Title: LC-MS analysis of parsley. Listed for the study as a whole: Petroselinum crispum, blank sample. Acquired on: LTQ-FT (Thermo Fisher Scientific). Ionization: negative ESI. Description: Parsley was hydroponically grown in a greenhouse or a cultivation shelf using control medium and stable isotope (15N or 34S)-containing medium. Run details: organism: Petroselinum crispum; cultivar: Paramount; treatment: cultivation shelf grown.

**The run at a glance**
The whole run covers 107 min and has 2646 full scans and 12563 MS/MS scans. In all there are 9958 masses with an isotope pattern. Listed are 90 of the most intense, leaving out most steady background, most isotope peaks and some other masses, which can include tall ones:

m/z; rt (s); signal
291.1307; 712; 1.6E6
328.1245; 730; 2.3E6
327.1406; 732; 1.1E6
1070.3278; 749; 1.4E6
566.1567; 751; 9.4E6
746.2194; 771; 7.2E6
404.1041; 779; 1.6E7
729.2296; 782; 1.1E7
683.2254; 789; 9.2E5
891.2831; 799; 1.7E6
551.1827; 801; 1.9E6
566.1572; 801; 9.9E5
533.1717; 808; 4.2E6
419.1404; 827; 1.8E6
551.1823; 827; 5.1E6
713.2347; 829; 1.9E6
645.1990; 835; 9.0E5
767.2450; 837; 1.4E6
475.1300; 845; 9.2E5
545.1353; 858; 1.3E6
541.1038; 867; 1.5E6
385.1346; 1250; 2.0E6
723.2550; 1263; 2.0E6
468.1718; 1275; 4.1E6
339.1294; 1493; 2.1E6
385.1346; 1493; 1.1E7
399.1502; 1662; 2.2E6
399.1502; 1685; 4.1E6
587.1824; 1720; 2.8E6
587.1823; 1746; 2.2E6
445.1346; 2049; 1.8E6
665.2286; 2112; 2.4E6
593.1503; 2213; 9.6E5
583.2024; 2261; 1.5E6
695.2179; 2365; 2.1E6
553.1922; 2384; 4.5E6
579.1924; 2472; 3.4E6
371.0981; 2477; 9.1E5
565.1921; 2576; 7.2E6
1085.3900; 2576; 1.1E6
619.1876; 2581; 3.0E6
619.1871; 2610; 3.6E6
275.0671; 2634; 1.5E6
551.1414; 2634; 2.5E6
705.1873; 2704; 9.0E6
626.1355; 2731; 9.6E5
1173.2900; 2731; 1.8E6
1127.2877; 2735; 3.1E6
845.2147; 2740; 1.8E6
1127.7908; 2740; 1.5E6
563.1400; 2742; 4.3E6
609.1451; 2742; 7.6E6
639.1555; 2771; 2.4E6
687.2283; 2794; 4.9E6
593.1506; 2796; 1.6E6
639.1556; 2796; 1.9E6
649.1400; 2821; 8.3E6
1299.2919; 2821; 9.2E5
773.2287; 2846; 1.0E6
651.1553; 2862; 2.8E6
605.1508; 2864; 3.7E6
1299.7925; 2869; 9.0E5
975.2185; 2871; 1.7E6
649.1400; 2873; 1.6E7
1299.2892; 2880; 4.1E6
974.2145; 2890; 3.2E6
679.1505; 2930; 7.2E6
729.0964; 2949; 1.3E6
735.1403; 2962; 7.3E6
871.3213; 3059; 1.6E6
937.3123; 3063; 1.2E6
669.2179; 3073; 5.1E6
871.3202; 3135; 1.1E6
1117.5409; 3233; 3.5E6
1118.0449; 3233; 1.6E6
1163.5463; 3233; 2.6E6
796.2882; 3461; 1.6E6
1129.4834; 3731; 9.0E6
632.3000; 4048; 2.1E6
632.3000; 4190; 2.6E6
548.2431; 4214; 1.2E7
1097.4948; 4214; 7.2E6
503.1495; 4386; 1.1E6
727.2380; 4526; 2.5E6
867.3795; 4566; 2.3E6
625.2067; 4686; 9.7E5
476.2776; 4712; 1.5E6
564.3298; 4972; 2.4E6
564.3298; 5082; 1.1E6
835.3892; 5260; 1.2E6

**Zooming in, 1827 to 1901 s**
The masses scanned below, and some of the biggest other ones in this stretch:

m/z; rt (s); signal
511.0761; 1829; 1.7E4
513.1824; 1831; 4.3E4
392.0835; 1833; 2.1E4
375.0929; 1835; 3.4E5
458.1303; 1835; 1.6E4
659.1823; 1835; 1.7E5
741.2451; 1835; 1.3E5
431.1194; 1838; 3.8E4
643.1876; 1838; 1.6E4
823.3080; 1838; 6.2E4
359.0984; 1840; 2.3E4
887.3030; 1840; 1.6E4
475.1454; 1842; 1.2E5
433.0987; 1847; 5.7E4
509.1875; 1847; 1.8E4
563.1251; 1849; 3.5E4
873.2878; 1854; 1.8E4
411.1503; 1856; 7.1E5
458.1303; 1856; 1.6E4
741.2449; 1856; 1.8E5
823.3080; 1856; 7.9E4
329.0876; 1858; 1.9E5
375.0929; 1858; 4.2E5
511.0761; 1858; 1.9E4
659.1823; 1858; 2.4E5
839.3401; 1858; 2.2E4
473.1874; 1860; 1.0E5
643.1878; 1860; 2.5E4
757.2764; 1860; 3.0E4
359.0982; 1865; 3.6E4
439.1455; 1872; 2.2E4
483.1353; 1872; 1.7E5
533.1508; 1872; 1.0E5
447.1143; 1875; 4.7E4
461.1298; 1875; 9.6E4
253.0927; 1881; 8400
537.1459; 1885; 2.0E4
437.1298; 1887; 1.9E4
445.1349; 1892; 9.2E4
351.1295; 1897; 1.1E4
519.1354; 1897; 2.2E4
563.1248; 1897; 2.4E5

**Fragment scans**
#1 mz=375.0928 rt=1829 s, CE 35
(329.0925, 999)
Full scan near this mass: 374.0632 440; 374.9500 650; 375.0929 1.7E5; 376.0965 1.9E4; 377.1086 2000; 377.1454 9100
Best ion formula, uncertain: C15H19O11-.

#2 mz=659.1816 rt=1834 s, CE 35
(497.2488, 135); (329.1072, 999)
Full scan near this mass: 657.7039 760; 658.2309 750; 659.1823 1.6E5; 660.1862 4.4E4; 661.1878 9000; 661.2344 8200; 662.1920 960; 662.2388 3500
Best ion formula, uncertain: C28H35O18-. This scan alone may not settle the call.

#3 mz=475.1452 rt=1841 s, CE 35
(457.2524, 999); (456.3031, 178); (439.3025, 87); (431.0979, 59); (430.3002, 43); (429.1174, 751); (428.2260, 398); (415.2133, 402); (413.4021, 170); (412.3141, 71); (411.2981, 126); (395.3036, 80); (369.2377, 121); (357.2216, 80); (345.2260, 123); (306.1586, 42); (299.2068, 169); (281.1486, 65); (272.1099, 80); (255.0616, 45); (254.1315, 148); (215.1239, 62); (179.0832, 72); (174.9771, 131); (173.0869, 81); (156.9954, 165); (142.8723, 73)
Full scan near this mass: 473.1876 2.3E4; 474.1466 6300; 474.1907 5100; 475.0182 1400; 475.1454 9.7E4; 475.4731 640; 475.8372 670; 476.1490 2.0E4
Ion formula C20H27O13-; adduct and structure open. This scan alone may not settle the call. Some main peaks are unassigned, so the spectrum may be mixed.

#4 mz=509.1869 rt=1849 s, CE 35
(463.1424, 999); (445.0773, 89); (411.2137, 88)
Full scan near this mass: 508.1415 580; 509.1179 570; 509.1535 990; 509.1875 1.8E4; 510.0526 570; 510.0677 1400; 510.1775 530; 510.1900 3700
Tentative formulas, best first: C27H30FN4OS2- 0.19.

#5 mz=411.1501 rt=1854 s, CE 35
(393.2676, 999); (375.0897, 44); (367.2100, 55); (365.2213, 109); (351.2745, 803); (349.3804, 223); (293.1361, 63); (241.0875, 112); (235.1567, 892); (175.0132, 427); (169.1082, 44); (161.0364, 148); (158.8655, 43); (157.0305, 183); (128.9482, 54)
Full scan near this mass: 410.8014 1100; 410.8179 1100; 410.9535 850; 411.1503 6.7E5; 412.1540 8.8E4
Ion formula C16H27O12-; adduct and structure open. This scan alone may not settle the call. Some main peaks are unassigned, so the spectrum may be mixed.

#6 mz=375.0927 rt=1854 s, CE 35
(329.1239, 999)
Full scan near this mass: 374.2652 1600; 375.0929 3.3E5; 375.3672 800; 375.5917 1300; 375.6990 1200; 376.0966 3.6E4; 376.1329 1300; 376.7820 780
Best ion formula, uncertain: C15H19O11-. Another ion of the same compound would help confirm this. Some main peaks are unassigned, so the spectrum may be mixed.

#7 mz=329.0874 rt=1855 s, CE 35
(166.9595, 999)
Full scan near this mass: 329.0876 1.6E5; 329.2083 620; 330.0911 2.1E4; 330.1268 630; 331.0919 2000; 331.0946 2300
Best ion formula, uncertain: C14H17O9-. May be an in-source fragment. Some main peaks are unassigned, so the spectrum may be mixed.

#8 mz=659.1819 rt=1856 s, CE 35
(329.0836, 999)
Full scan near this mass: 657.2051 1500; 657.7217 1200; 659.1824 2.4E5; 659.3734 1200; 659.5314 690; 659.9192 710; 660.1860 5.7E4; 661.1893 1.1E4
Best ion formula, uncertain: C28H35O18-.

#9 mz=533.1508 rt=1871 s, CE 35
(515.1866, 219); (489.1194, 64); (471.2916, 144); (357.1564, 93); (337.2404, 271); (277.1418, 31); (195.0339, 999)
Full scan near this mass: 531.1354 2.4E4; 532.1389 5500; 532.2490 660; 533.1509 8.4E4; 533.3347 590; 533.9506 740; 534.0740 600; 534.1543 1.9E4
Ion formula C22H29O15-; adduct and structure open. This scan alone may not settle the call.

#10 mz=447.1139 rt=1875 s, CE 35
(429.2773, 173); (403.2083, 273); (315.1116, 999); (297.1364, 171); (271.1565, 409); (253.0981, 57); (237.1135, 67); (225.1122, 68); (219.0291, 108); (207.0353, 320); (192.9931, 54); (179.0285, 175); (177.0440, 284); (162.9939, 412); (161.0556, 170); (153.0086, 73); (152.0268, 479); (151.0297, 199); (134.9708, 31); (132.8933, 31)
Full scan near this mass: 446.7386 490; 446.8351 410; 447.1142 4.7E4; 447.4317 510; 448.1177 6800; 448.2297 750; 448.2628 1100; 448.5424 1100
Ion formula C18H23O13-; adduct and structure open. This scan alone may not settle the call.

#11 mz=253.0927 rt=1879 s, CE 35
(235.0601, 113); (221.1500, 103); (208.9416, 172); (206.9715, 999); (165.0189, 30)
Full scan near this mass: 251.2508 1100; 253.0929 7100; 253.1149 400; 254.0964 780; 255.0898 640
Ion formula C9H17O8-; adduct and structure open. This scan alone may not settle the call. Some main peaks are unassigned, so the spectrum may be mixed.

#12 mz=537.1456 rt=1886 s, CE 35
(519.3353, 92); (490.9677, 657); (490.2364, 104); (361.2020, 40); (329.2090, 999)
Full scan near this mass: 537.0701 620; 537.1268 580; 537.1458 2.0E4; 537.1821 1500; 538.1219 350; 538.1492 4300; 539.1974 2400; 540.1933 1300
Best ion formula, uncertain: C21H29O16-. This scan alone may not settle the call. Some main peaks are unassigned, so the spectrum may be mixed.

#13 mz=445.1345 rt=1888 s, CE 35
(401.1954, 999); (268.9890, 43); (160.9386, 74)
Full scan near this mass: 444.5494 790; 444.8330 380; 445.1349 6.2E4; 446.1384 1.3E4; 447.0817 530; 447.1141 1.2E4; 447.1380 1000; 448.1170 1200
Best ion formula, uncertain: C19H25O12-. This scan alone may not settle the call. Some main peaks are unassigned, so the spectrum may be mixed.

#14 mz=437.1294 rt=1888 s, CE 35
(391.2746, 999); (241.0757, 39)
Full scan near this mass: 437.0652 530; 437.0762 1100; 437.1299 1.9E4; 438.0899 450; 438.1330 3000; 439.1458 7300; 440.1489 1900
Best ion formula, uncertain: C17H25O13-. This scan alone may not settle the call. Some main peaks are unassigned, so the spectrum may be mixed.

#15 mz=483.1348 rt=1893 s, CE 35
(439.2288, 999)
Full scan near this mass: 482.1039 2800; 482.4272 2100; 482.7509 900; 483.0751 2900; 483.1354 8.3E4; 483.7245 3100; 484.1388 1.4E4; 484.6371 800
Best ion formula, uncertain: C18H27O15-. Another ion of the same compound would help confirm this. Some main peaks are unassigned, so the spectrum may be mixed.

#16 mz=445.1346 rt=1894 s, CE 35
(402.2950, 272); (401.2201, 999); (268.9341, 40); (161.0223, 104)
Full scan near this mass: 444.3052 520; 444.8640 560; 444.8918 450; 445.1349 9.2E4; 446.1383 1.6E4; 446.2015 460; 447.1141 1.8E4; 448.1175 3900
Best ion formula, uncertain: C19H25O12-. This scan alone may not settle the call. Some main peaks are unassigned, so the spectrum may be mixed.

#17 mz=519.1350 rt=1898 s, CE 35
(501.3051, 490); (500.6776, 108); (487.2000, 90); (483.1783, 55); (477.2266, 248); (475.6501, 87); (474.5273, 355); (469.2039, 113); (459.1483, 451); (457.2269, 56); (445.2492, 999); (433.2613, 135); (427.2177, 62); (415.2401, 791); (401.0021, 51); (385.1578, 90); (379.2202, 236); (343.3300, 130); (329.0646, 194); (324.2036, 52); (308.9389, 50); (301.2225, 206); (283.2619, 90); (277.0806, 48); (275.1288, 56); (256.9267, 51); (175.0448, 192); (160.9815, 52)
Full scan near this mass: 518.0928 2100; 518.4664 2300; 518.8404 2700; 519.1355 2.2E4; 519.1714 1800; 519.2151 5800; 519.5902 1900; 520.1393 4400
Best ion formula, uncertain: C21H27O15-. Another ion of the same compound would help confirm this. Some main peaks are unassigned, so the spectrum may be mixed.

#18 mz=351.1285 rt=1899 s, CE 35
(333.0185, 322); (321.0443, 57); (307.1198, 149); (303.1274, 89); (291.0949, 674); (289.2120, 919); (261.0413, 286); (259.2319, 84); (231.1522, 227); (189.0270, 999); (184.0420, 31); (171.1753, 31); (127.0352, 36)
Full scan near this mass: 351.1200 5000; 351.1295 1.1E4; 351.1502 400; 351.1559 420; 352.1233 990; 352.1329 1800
Best ion formula, uncertain: C14H23O10-. This scan alone may not settle the call. Some main peaks are unassigned, so the spectrum may be mixed.

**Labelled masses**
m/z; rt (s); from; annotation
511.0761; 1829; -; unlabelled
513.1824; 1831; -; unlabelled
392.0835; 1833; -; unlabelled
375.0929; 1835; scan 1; tentatively C15H19O11-
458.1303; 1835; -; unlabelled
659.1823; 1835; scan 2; tentatively C28H35O18-
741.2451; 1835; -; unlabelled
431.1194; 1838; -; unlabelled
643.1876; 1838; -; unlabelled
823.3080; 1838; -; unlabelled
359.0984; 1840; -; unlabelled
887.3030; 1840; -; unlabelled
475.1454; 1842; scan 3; probably C20H27O13- (the spectrum may be mixed)
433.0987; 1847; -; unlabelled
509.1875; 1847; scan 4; unlabelled
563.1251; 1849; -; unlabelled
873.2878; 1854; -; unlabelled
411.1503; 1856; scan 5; probably C16H27O12- (the spectrum may be mixed)
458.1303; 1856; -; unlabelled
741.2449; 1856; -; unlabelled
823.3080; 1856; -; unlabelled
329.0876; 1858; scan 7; tentatively C14H17O9- (the spectrum may be mixed)
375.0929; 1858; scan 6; tentatively C15H19O11- (the spectrum may be mixed)
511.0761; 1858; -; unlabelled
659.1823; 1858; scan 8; tentatively C28H35O18-
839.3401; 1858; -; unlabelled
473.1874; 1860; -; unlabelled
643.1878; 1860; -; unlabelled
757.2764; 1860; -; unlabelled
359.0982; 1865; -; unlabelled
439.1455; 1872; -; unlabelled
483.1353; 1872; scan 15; tentatively C18H27O15- (the spectrum may be mixed)
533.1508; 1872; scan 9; probably C22H29O15-
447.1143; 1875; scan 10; probably C18H23O13-
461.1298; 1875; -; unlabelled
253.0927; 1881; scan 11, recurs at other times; probably C9H17O8- (the spectrum may be mixed) (perhaps background, or a peak's tail)
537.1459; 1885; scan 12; tentatively C21H29O16- (the spectrum may be mixed)
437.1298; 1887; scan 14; tentatively C17H25O13- (the spectrum may be mixed)
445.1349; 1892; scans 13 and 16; tentatively C19H25O12- (the spectrum may be mixed)
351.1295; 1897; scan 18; tentatively C14H23O10- (the spectrum may be mixed)
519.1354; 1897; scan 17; tentatively C21H27O15- (the spectrum may be mixed)
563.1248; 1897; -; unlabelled